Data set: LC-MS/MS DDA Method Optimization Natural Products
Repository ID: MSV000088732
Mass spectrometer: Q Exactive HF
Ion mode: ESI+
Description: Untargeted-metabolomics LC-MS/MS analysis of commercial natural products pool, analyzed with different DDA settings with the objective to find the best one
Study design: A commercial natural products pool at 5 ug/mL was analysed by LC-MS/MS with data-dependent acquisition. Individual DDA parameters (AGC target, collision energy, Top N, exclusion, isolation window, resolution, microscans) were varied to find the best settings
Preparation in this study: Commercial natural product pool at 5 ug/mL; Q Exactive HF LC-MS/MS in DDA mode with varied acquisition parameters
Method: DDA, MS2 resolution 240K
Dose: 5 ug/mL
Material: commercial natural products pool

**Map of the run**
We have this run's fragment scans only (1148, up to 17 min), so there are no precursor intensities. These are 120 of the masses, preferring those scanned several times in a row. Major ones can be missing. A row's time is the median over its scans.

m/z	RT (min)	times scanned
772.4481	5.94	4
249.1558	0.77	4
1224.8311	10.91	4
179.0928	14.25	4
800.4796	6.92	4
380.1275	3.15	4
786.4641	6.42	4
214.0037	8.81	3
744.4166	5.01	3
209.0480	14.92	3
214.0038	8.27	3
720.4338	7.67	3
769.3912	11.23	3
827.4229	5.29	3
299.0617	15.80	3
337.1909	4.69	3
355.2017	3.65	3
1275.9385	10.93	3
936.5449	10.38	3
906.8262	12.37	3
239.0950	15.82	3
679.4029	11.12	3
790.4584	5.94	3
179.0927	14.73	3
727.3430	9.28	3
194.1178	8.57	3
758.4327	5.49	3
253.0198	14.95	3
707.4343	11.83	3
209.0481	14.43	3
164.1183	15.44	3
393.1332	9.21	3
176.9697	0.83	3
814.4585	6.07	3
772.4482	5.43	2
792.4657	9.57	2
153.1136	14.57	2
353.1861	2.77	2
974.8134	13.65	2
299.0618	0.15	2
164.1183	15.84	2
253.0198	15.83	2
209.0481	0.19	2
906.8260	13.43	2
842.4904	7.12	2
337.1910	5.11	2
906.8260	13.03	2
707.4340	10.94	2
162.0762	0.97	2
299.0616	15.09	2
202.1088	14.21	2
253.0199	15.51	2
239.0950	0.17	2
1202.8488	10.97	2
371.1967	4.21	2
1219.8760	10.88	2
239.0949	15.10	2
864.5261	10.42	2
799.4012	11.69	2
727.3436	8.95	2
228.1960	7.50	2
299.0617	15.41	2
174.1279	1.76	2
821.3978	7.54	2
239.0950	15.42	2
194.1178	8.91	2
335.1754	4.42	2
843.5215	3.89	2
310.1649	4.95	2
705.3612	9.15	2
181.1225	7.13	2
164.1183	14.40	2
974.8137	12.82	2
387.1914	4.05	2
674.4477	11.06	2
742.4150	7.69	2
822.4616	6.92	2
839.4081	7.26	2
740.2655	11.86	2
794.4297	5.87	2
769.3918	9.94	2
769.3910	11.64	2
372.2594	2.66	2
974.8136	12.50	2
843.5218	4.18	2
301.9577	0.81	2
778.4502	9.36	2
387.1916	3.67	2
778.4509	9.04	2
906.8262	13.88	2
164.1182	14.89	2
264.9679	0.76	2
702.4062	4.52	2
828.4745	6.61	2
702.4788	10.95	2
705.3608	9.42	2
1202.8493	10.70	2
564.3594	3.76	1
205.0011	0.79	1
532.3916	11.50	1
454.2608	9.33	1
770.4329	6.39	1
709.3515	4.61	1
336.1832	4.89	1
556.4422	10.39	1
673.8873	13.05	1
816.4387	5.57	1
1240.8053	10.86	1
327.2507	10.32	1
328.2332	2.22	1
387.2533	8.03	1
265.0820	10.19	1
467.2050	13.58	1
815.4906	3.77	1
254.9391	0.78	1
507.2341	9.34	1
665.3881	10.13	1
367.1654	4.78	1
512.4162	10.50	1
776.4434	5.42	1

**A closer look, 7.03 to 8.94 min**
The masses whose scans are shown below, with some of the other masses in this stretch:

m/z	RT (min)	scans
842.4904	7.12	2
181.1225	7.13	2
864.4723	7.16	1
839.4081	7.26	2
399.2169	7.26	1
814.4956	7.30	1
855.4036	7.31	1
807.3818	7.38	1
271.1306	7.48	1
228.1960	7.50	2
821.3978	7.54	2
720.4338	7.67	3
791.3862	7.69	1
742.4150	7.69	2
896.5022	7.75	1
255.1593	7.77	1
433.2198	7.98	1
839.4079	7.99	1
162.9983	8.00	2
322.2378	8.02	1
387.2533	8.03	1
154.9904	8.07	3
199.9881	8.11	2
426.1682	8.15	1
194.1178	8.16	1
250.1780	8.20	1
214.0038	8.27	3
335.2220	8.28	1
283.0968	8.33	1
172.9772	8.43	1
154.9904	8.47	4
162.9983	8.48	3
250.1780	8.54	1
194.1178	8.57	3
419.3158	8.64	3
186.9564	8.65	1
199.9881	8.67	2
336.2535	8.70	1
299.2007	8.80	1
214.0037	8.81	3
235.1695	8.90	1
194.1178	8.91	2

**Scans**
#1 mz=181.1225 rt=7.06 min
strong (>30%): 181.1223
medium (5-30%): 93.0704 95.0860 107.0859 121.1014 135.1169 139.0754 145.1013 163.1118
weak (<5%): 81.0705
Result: [M+H]+ of Dihydroactinidiolide (C11H16O2); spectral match. CC1(C)CCCC2(C)OC(=O)C=C12.
Peak assignments: m/z 181.1223 C11H17O2+ (precursor); m/z 163.1118 C11H15O+ (H2O lost); m/z 145.1013 C11H13+ (2 H2O lost); m/z 139.0754 C8H11O2+ (C3H6 lost); m/z 135.1169 C10H15+ (CH2O2 lost); m/z 121.1014 C9H13+ (C2H4O2 lost); m/z 107.0859 C8H11+ (C3H6O2 lost); m/z 95.0860 C7H11+ (C4H6O2 lost); m/z 93.0704 C7H9+ (C4H8O2 lost); m/z 81.0705 C6H9+ (C5H8O2 lost)

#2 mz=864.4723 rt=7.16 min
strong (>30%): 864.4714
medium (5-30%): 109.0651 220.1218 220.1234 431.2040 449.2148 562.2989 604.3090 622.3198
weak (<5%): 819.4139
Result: Likely formula C43H71NO15 ([M+Na]+, ion C43H71NNaO15+). Class: Carboxylic acids and derivatives.
Peak assignments: m/z 864.4714 C43H71NNaO15+ (precursor); m/z 819.4139 C41H64NaO15+ (C2H7N lost); m/z 622.3198 C30H49NNaO11+; m/z 604.3090 C30H47NNaO10+; m/z 562.2989 C28H45NNaO9+; m/z 449.2148 C22H34NaO8+; m/z 431.2040 C22H32NaO7+; m/z 109.0651 C7H9O+
Possible structures for C43H71NO15 [M+Na]+ (probability): 0.18 COC1C(OC(C)=O)CC(=O)OC(C)CC=CC=CC(O)C(C)CC(CC=O)C1OC1OC(C)C(OC2CC(C)(O)C(OC(=O)CCC(C)C)C(C)O2)C(N(C)C)C1O; 0.17 CCCCCC(=O)OC1C(C)OC(OC2C(C)OC(OC3C(CC=O)CC(C)C(O)C=CC=CCC(C)OC(=O)CC(OC(C)=O)C3OC)C(O)C2N(C)C)CC1(C)O; 0.15 COC1C(OC(C)=O)CC(=O)OC(C)CC=CC=CC(O)C(C)CC(CC=O)C1OC1OC(C)C(OC2CC(C)(OC)C(OC(=O)CC(C)C)C(C)O2)C(N(C)C)C1O; 0.04 CCCC(=O)OC1C(C)OC(OC2C(C)OC(OC3C(CC=O)CC(C)C(O)C=CC=CCC(C)OC(=O)CC(OC)C3OC)C(O)C2N(C)C)CC1(C)OC(=O)CC; 0.04 CCC(=O)OC1CC(=O)OC(C)CC=CC=CC(O)C(C)CC(CC=O)C(OC2OC(C)C(OC3CC(C)(O)C(OC(=O)CC(C)C)C(C)O3)C(N(C)C)C2O)C1OC; 0.42 something else

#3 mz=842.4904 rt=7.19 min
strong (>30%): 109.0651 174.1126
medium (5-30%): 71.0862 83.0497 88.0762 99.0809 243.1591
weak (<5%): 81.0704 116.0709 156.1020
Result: Elutes with scan 2, and the two masses fit one molecule, C43H71NO15, as [M+Na]+ there and [M+H]+ here. [M+H]+ of C43H71NO15; a weak lead is CCCCCC(=O)OC1C(C)OC(OC2C(C)OC(OC3C(CC=O)CC(C)C(O)C=CC=CCC(C)OC(=O)CC(OC(C)=O)C3OC)C(O)C2N(C)C)CC1(C)O or something close to it. Class: Carboxylic acids and derivatives.
Peak assignments: m/z 243.1591 C13H23O4+; m/z 174.1126 C8H16NO3+; m/z 109.0651 C7H9O+; m/z 99.0809 C6H11O+; m/z 88.0762 C4H10NO+; m/z 83.0497 C5H7O+; m/z 71.0862 C5H11+
Possible structures for C43H71NO15 [M+H]+ (probability): 0.16 CCCCCC(=O)OC1C(C)OC(OC2C(C)OC(OC3C(CC=O)CC(C)C(O)C=CC=CCC(C)OC(=O)CC(OC(C)=O)C3OC)C(O)C2N(C)C)CC1(C)O; 0.10 COC1C(OC(C)=O)CC(=O)OC(C)CC=CC=CC(O)C(C)CC(CC=O)C1OC1OC(C)C(OC2CC(C)(O)C(OC(=O)CCC(C)C)C(C)O2)C(N(C)C)C1O; 0.03 CCC(=O)OC1CC(=O)OC(C)CC=CC=CC(O)C(C)CC(CC=O)C(OC2OC(C)C(OC3CC(C)(O)C(OC(=O)CC(C)C)C(C)O3)C(N(C)C)C2O)C1OC; 0.71 something else

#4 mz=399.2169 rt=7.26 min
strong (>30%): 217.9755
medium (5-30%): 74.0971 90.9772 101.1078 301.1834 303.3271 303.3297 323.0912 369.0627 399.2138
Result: The ion is C24H31O5+. A better scan would help confirm this. Much of the strong signal is not assigned to this ion.

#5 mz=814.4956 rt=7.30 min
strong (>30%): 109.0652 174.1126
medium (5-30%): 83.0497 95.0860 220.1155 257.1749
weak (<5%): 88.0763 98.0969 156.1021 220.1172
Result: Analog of Turimycin H-5 (COC1C(O)CC(=O)OC(C)CC=CC=CC(O)C(C)CC(CC=O)C1OC1OC(C)C(OC2CC(C)(O)C(OC(=O)CC(C)C)C(C)O2)C(N(C)C)C1O); mass difference +28.0313, +C2H4. 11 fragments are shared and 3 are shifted. Likely C42H71NO14, observed as [M+H]+. The scaffold is a hypothesis.
Peak assignments: m/z 257.1749 C14H25O4+; m/z 174.1126 C8H16NO3+; m/z 156.1021 C8H14NO2+; m/z 109.0652 C7H9O+; m/z 98.0969 C6H12N+; m/z 88.0763 C4H10NO+; m/z 83.0497 C5H7O+

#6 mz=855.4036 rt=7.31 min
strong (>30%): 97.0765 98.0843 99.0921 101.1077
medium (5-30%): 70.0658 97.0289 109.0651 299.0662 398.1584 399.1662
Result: Best ion formula, uncertain: C43H59N4O14+. A better scan would help confirm this.
Peak assignments: m/z 299.0662 C15H11N2O5+; m/z 109.0651 C7H9O+; m/z 101.1077 C5H13N2+; m/z 99.0921 C5H11N2+; m/z 97.0765 C5H9N2+; m/z 97.0289 C5H5O2+; m/z 70.0658 C4H8N+

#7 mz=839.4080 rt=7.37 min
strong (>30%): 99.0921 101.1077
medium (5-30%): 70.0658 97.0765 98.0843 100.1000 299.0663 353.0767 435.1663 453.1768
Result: Likely formula C43H58N4O13 ([M+H]+, ion C43H59N4O13+). Class: Naphthofurans.
Peak assignments: m/z 353.0767 C18H13N2O6+; m/z 299.0663 C15H11N2O5+; m/z 101.1077 C5H13N2+; m/z 99.0921 C5H11N2+; m/z 97.0765 C5H9N2+; m/z 70.0658 C4H8N+
Possible structures for C43H58N4O13 [M+H]+ (probability): 0.09 COC1C=COC2(C)Oc3c(C)c(O)c4c(O)c(c(C=NN5CCN(C)CC5)c(O)c4c3C2=O)NC(=O)C(C)=CC=CC(C)(O)C(O)C(C)C(O)C(C)C(OC(C)=O)C1C; 0.07 COC1C=COC2(C)Oc3c(C)c(O)c4c(O)c(c(C=NN5CCN(C)CC5)c(O)c4c3C2=O)NC(=O)C2(C)OC2C=CC(C)C(O)C(C)C(O)C(C)C(OC(C)=O)C1C; 0.06 COC1C=COC2(C)Oc3c(C)c(O)c4c(O)c(c(C=NN5CCN(C)CC5)c(O)c4c3C2=O)NC(=O)C(C)=CC2OC2C(C)C(O)C(C)C(O)C(C)C(OC(C)=O)C1C; 0.05 COC1C=COC2(C)Oc3c(C)c(O)c4c(O)c(c(C=NN5CCN(C)CC5)c(O)c4c3C2=O)NC(=O)C(C)=CC=CC(CO)C(O)C(C)C(O)C(C)C(OC(C)=O)C1C; 0.05 COC1C=COC2(C)Oc3c(C)c(O)c4c(O)c(c(C=NN5CCN(C)CC5)c(O)c4c3C2=O)NC(=O)C(C)=CC=CC(C)C(O)C(C)C(O)C(C)C(OC(C)=O)C1(C)O; 0.68 something else

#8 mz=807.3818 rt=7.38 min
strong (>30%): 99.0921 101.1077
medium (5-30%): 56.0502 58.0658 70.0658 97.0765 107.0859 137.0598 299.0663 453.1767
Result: Likely formula C42H54N4O12 ([M+H]+, ion C42H55N4O12+). Class: Naphthofurans.
Peak assignments: m/z 299.0663 C15H11N2O5+; m/z 137.0598 C8H9O2+; m/z 107.0859 C8H11+; m/z 101.1077 C5H13N2+; m/z 99.0921 C5H11N2+; m/z 97.0765 C5H9N2+; m/z 70.0658 C4H8N+; m/z 58.0658 C3H8N+; m/z 56.0502 C3H6N+
Possible structures for C42H54N4O12 [M+H]+ (probability): 0.09 CC(=O)OC1C(C)C(O)C=COC2(C)Oc3c(C)c(O)c4c(c3C2=O)C(=O)C(C=NN2CCN(C)CC2)=C(NC(=O)C(C)=CC=CC(C)C(O)C(C)C(O)C1C)C4=O (in silico); 0.06 COC1C=COC2(C)Oc3c4c(O)c5c(O)c(c(C=NN6CCN(C)CC6)c(O)c5c3C2=O)NC(=O)C(C)=CC=CC(C)C(O)C(C)C(O)C(C)C(OC(C)=O)C41C; 0.04 COC1C=COC2(C)Oc3c(C)c(O)c4c(c3C2=O)C(=O)c2c(NN3CCN(C)CC3)c(c(=O)[nH]c2=C4O)=CC=CC(C)C(O)C(C)C(O)C(C)C(OC(C)=O)C1C; 0.81 something else

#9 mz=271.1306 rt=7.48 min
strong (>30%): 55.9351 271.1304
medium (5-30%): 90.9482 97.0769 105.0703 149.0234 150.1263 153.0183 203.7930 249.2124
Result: The ion is C15H20NaO3+. Another ion of the same compound would help confirm this.

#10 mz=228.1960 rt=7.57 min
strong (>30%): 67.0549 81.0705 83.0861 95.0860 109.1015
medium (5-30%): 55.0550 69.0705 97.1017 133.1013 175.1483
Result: The ion is C13H26NO2+. Class: Fatty Acyls.
Peak assignments: m/z 175.1483 C13H19+ (2 H2O + NH3 lost); m/z 133.1013 C10H13+; m/z 109.1015 C8H13+ (C5H13NO2 lost); m/z 97.1017 C7H13+ (C6H13NO2 lost); m/z 95.0860 C7H11+ (C6H15NO2 lost); m/z 83.0861 C6H11+ (C7H15NO2 lost); m/z 81.0705 C6H9+ (C7H17NO2 lost); m/z 69.0705 C5H9+ (C8H17NO2 lost); m/z 67.0549 C5H7+ (C8H19NO2 lost); m/z 55.0550 C4H7+ (C9H19NO2 lost)

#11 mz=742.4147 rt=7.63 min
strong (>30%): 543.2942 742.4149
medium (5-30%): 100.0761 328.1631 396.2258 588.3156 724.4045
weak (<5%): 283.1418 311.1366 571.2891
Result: Likely Carfilzomib, CC(C)CC(NC(=O)C(CCc1ccccc1)NC(=O)CN1CCOCC1)C(=O)NC(Cc1ccccc1)C(=O)NC(CC(C)C)C(=O)C1(C)CO1 or a close isomer (C40H57N5O7, [M+Na]+). Class: Polypeptides.
Peak assignments: m/z 742.4149 C40H57N5NaO7+ (precursor); m/z 724.4045 C40H55N5NaO6+ (H2O lost); m/z 588.3156 C31H43N5NaO5+ (C9H14O2 lost); m/z 571.2891 C31H40N4NaO5+ (C9H17NO2 lost); m/z 543.2942 C30H40N4NaO4+ (C10H17NO3 lost); m/z 396.2258 C21H31N3NaO3+; m/z 328.1631 C16H23N3NaO3+; m/z 311.1366 C16H20N2NaO3+; m/z 283.1418 C15H20N2NaO2+; m/z 100.0761 C5H10NO+

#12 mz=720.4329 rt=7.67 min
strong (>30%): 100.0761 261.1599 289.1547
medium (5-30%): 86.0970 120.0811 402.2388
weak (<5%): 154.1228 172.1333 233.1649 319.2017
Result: Appears at about the same time as scan 11, and the two masses fit one molecule, C40H57N5O7, as [M+Na]+ there and [M+H]+ here. Likely Carfilzomib, CC(C)CC(NC(=O)C(CCc1ccccc1)NC(=O)CN1CCOCC1)C(=O)NC(Cc1ccccc1)C(=O)NC(CC(C)C)C(=O)C1(C)CO1 or a close isomer (C40H57N5O7, [M+H]+). Class: Polypeptides.
Peak assignments: m/z 402.2388 C22H32N3O4+; m/z 289.1547 C16H21N2O3+; m/z 261.1599 C15H21N2O2+; m/z 154.1228 C9H16NO+; m/z 120.0811 C8H10N+; m/z 100.0761 C5H10NO+; m/z 86.0970 C5H12N+

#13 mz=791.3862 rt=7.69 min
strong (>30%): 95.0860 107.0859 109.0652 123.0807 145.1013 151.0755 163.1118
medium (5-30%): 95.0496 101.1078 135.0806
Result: [M+H]+ of C42H54N4O11; a weak lead is COC1C=COC2(C)Oc3c(C)c(O)c4c(O)c(c5c(c4c3C2=O)=NC2(CCNCC2)N=5)NC(=O)C(C)=CC=CC(C)C(O)C(C)C(O)C(C)C(OC(C)=O)C1C or something close to it.
Peak assignments: m/z 163.1118 C11H15O+; m/z 151.0755 C9H11O2+; m/z 145.1013 C11H13+; m/z 135.0806 C9H11O+; m/z 123.0807 C8H11O+; m/z 109.0652 C7H9O+; m/z 107.0859 C8H11+; m/z 101.1078 C5H13N2+; m/z 95.0860 C7H11+; m/z 95.0496 C6H7O+

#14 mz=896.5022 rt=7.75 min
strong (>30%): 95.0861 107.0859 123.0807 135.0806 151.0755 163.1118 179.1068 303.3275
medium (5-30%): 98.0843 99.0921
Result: By mass alone: 163.1118 C11H15O+, 151.0755 C9H11O2+, 135.0806 C9H11O+, 123.0807 C8H11O+, 107.0859 C8H11+, 99.0921 C5H11N2+, 95.0861 C7H11+. Formula: undetermined. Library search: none.

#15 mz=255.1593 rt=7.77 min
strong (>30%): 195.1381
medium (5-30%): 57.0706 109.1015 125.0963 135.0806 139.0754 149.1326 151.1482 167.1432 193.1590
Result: The ion is C14H23O4+.
Peak assignments: m/z 195.1381 C12H19O2+ (C2H4O2 lost); m/z 193.1590 C13H21O+ (CH2O3 lost); m/z 167.1432 C11H19O+ (C3H4O3 lost); m/z 151.1482 C11H19+ (C3H4O4 lost); m/z 149.1326 C11H17+ (C3H6O4 lost); m/z 139.0754 C8H11O2+ (C6H12O2 lost); m/z 135.0806 C9H11O+ (C5H12O3 lost); m/z 125.0963 C8H13O+ (C6H10O3 lost); m/z 109.1015 C8H13+ (C6H10O4 lost); m/z 57.0706 C4H9+ (C10H14O4 lost)

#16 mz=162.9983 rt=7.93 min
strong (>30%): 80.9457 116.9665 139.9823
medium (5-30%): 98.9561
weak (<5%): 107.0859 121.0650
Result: Likely inorganic or metal-containing ion.

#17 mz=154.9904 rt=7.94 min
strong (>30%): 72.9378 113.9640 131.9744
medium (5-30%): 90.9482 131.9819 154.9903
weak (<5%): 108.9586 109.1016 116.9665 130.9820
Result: Likely inorganic or metal-containing ion.

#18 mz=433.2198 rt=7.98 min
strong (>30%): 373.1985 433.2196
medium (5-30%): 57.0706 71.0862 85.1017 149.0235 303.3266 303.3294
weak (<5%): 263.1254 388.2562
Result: The ion is C22H34NaO7+.
Peak assignments: m/z 433.2196 C22H34NaO7+ (precursor); m/z 373.1985 C20H30NaO5+ (C2H4O2 lost); m/z 263.1254 C13H20NaO4+ (C9H14O3 lost); m/z 149.0235 C8H5O3+; m/z 85.1017 C6H13+; m/z 71.0862 C5H11+; m/z 57.0706 C4H9+

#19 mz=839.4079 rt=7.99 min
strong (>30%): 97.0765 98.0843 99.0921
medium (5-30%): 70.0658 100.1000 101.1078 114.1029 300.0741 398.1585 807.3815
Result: [M+H]+ of C43H58N4O13; a weak lead is COC1C=COC2(C)Oc3c(C)c(O)c4c(O)c(c(C=NN5CCN(C)CC5)c(O)c4c3C2=O)NC(=O)C(CO)=CC=CC(C)C(O)C(C)C(O)C(C)C(OC(C)=O)C1C or something close to it. Class: Naphthofurans.
Peak assignments: m/z 807.3815 C42H55N4O12+ (CH4O lost); m/z 300.0741 C15H12N2O5+•; m/z 114.1029 C5H12N3+; m/z 101.1078 C5H13N2+; m/z 99.0921 C5H11N2+; m/z 97.0765 C5H9N2+; m/z 70.0658 C4H8N+

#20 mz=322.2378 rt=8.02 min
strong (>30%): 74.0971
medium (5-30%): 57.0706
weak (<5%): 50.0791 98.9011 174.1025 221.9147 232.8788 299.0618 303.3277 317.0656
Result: The ion is C19H32NO3+.
Peak assignments: m/z 74.0971 C4H12N+; m/z 57.0706 C4H9+

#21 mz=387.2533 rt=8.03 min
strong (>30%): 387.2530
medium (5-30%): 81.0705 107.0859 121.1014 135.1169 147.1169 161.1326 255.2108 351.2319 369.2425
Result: Bufalin, C24H34O4, [M+H]+, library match (level 2). SMILES CC12CCC(O)CC1CCC1C2CCC2(C)C(c3ccc(=O)oc3)CCC12O. Compound class: Steroids and steroid derivatives.
Peak assignments: m/z 387.2530 C24H35O4+ (precursor); m/z 369.2425 C24H33O3+ (H2O lost); m/z 351.2319 C24H31O2+ (2 H2O lost); m/z 255.2108 C19H27+ (C5H8O4 lost); m/z 161.1326 C12H17+; m/z 147.1169 C11H15+; m/z 135.1169 C10H15+; m/z 121.1014 C9H13+; m/z 107.0859 C8H11+; m/z 81.0705 C6H9+

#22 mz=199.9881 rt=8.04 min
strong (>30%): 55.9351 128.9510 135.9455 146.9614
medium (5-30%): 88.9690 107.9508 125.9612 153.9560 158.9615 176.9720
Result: Likely inorganic or metal-containing ion.

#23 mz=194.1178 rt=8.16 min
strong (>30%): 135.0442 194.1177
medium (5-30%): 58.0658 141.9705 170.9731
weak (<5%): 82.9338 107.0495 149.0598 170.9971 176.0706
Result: Likely formula C11H15NO2 ([M+H]+, ion C11H16NO2+). A better scan would help confirm this.
Peak assignments: m/z 194.1177 C11H16NO2+ (precursor); m/z 135.0442 C8H7O2+ (C3H9N lost); m/z 58.0658 C3H8N+ (C8H8O2 lost)

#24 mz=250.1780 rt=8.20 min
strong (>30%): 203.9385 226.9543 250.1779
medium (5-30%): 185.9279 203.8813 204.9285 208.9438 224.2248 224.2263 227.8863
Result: Likely inorganic or metal-containing ion. A better scan would help confirm this.

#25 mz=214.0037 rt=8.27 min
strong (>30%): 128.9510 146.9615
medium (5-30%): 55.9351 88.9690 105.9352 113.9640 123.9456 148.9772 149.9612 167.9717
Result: Likely inorganic or metal-containing ion.

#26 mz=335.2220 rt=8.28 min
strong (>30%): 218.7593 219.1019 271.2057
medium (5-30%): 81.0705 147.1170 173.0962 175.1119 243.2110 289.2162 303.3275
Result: Likely formula C20H30O4 ([M+H]+, ion C20H31O4+). Much of the strong signal is not assigned to this ion.

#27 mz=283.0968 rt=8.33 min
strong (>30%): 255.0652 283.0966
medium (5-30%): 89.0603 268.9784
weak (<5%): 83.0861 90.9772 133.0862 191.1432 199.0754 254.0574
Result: Best ion formula, uncertain: C17H15O4+.
Peak assignments: m/z 283.0966 C17H15O4+ (precursor); m/z 255.0652 C15H11O4+ (C2H4 lost); m/z 199.0754 C13H11O2+ (C4H4O2 lost)
Possible structures for C17H14O4 [M+H]+ (probability): 0.05 CCOc1ccc(C=C2Oc3cc(O)ccc3C2=O)cc1; 0.05 7-ethoxy-3-(4-hydroxyphenyl)chromen-4-one, CCOc1ccc2c(=O)c(-c3ccc(O)cc3)coc2c1; 0.04 CCOc1ccccc1C=C1Oc2cc(O)ccc2C1=O; 0.86 something else

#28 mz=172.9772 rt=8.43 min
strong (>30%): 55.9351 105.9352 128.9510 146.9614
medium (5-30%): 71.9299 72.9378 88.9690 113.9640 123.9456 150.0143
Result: Likely inorganic or metal-containing ion.

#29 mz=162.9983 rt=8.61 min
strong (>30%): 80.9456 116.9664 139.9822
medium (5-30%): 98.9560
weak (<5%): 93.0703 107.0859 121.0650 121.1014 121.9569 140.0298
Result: Likely inorganic or metal-containing ion.

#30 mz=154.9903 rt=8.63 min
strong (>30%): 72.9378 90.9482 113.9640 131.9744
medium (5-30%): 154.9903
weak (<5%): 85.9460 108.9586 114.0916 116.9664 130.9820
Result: Likely inorganic or metal-containing ion.

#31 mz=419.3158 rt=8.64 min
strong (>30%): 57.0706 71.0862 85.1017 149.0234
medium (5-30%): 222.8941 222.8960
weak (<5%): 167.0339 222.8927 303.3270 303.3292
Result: Likely formula C26H42O4 ([M+H]+, ion C26H43O4+). Class: Benzene and substituted derivatives.
Peak assignments: m/z 149.0234 C8H5O3+; m/z 85.1017 C6H13+; m/z 71.0862 C5H11+; m/z 57.0706 C4H9+

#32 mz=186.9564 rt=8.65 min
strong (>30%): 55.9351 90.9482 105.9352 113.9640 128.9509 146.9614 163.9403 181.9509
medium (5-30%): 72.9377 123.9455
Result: Likely inorganic or metal-containing ion.

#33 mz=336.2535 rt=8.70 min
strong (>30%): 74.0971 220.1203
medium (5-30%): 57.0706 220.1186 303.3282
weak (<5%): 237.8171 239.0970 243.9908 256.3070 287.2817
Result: The ion is C20H34NO3+.
Peak assignments: m/z 74.0971 C4H12N+; m/z 57.0706 C4H9+

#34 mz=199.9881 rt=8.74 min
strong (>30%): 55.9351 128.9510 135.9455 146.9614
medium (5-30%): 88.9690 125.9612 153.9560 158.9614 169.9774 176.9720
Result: Likely inorganic or metal-containing ion.

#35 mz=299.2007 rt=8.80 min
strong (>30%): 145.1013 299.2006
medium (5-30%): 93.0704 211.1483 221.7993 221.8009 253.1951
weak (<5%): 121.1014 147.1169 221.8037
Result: Best ion formula, uncertain: C20H27O2+.
Peak assignments: m/z 299.2006 C20H27O2+ (precursor); m/z 253.1951 C19H25+ (CH2O2 lost); m/z 211.1483 C16H19+ (C4H8O2 lost); m/z 147.1169 C11H15+ (C9H12O2 lost); m/z 145.1013 C11H13+ (C9H14O2 lost); m/z 121.1014 C9H13+ (C11H14O2 lost); m/z 93.0704 C7H9+

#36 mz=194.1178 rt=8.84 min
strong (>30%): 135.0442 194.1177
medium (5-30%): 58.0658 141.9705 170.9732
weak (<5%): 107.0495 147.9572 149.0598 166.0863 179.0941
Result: Tentatively (4-carboxyphenyl)methyl-trimethylazanium, C[N+](C)(C)Cc1ccc(C(=O)O)cc1 (C11H16NO2, [M]+).
Peak assignments: m/z 194.1177 C11H16NO2+ (precursor); m/z 166.0863 C9H12NO2+ (C2H4 lost); m/z 135.0442 C8H7O2+ (C3H9N lost); m/z 58.0658 C3H8N+ (C8H8O2 lost)
Possible structures for C11H16NO2 [M]+ (probability): 0.56 (4-carboxyphenyl)methyl-trimethylazanium, C[N+](C)(C)Cc1ccc(C(=O)O)cc1; 0.06 (3-carboxyphenyl)methyl-trimethylazanium, C[N+](C)(C)Cc1cccc(C(=O)O)c1; 0.38 something else

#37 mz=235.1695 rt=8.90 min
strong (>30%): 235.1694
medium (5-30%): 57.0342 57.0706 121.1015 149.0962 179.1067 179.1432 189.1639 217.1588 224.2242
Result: Likely formula C15H22O2 ([M+H]+, ion C15H23O2+).
Peak assignments: m/z 235.1694 C15H23O2+ (precursor); m/z 217.1588 C15H21O+ (H2O lost); m/z 189.1639 C14H21+ (CH2O2 lost); m/z 179.1432 C12H19O+ (C3H4O lost); m/z 179.1067 C11H15O2+ (C4H8 lost); m/z 149.0962 C10H13O+ (C5H10O lost); m/z 121.1015 C9H13+ (C6H10O2 lost); m/z 57.0706 C4H9+ (C11H14O2 lost); m/z 57.0342 C3H5O+ (C12H18O lost)

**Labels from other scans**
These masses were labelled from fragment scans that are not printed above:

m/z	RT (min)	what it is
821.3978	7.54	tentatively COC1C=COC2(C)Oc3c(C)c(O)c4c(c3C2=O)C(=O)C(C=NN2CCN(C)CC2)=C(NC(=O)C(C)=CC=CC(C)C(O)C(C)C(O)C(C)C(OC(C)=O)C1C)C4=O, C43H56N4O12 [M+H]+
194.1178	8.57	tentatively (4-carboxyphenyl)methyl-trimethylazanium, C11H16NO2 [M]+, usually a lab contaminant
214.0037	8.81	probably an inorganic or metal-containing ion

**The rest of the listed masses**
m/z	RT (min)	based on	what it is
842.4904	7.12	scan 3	tentatively CCCCCC(=O)OC1C(C)OC(OC2C(C)OC(OC3C(CC=O)CC(C)C(O)C=CC=CCC(C)OC(=O)CC(OC(C)=O)C3OC)C(O)C2N(C)C)CC1(C)O or an isomer, C43H71NO15 [M+H]+
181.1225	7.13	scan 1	putatively Dihydroactinidiolide, C11H16O2 [M+H]+
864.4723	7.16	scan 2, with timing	probably [M+Na]+ of the molecule that gives 842.4904 (C43H71NO15)
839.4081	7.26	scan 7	probably C43H58N4O13 [M+H]+
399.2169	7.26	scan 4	probably C24H31O5+ (the spectrum may be mixed)
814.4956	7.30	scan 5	probably C42H71NO14 [M+H]+
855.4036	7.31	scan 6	tentatively C43H59N4O14+
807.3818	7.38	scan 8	probably C42H54N4O12 [M+H]+
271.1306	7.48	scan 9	probably C15H20NaO3+
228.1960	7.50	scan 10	C13H26NO2+
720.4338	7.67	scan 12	likely Carfilzomib or an isomer, C40H57N5O7 [M+H]+
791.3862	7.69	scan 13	tentatively COC1C=COC2(C)Oc3c(C)c(O)c4c(O)c(c5c(c4c3C2=O)=NC2(CCNCC2)N=5)NC(=O)C(C)=CC=CC(C)C(O)C(C)C(O)C(C)C(OC(C)=O)C1C or an isomer, C42H54N4O11 [M+H]+
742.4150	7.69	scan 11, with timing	probably [M+Na]+ of the molecule that gives 720.4338 (likely Carfilzomib or an isomer)
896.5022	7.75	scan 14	unlabelled
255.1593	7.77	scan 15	C14H23O4+
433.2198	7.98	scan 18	C22H34NaO7+
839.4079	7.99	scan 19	tentatively COC1C=COC2(C)Oc3c(C)c(O)c4c(O)c(c(C=NN5CCN(C)CC5)c(O)c4c3C2=O)NC(=O)C(CO)=CC=CC(C)C(O)C(C)C(O)C(C)C(OC(C)=O)C1C or an isomer, C43H58N4O13 [M+H]+
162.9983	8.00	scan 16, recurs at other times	probably an inorganic or metal-containing ion (perhaps background, or a peak's tail)
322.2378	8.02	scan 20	C19H32NO3+
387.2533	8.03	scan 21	putatively Bufalin, C24H34O4 [M+H]+
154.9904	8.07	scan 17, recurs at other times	probably an inorganic or metal-containing ion (perhaps background, or a peak's tail)
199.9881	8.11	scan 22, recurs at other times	probably an inorganic or metal-containing ion (perhaps background, or a peak's tail)
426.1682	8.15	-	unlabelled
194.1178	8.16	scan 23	probably C11H15NO2 [M+H]+
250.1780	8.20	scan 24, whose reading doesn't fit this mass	unlabelled
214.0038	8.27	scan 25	probably an inorganic or metal-containing ion
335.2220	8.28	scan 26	probably C20H30O4 [M+H]+ (the spectrum may be mixed)
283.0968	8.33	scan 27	tentatively C17H15O4+
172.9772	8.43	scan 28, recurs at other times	probably an inorganic or metal-containing ion (perhaps background, or a peak's tail)
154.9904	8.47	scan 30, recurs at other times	probably an inorganic or metal-containing ion (perhaps background, or a peak's tail)
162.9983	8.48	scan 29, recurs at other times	probably an inorganic or metal-containing ion (perhaps background, or a peak's tail)
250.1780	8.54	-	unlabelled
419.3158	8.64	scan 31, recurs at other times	probably C26H42O4 [M+H]+ (perhaps background, or a peak's tail)
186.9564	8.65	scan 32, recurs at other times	probably an inorganic or metal-containing ion (perhaps background, or a peak's tail)
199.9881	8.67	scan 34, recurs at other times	probably an inorganic or metal-containing ion (perhaps background, or a peak's tail)
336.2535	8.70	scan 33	C20H34NO3+
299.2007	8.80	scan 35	tentatively C20H27O2+
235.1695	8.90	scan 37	probably C15H22O2 [M+H]+
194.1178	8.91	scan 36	tentatively (4-carboxyphenyl)methyl-trimethylazanium, C11H16NO2 [M]+, usually a lab contaminant

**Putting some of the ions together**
- At 7.12 min, 2 masses probably come from one molecule, tentatively CCCCCC(=O)OC1C(C)OC(OC2C(C)OC(OC3C(CC=O)CC(C)C(O)C=CC=CCC(C)OC(=O)CC(OC(C)=O)C3OC)C(O)C2N(C)C)CC1(C)O or an isomer (C43H71NO15): 842.4904 [M+H]+ and 864.4723 [M+Na]+.
- At 7.67 min, 2 masses probably come from one molecule, likely Carfilzomib or an isomer (C40H57N5O7): 720.4338 [M+H]+ and 742.4150 [M+Na]+.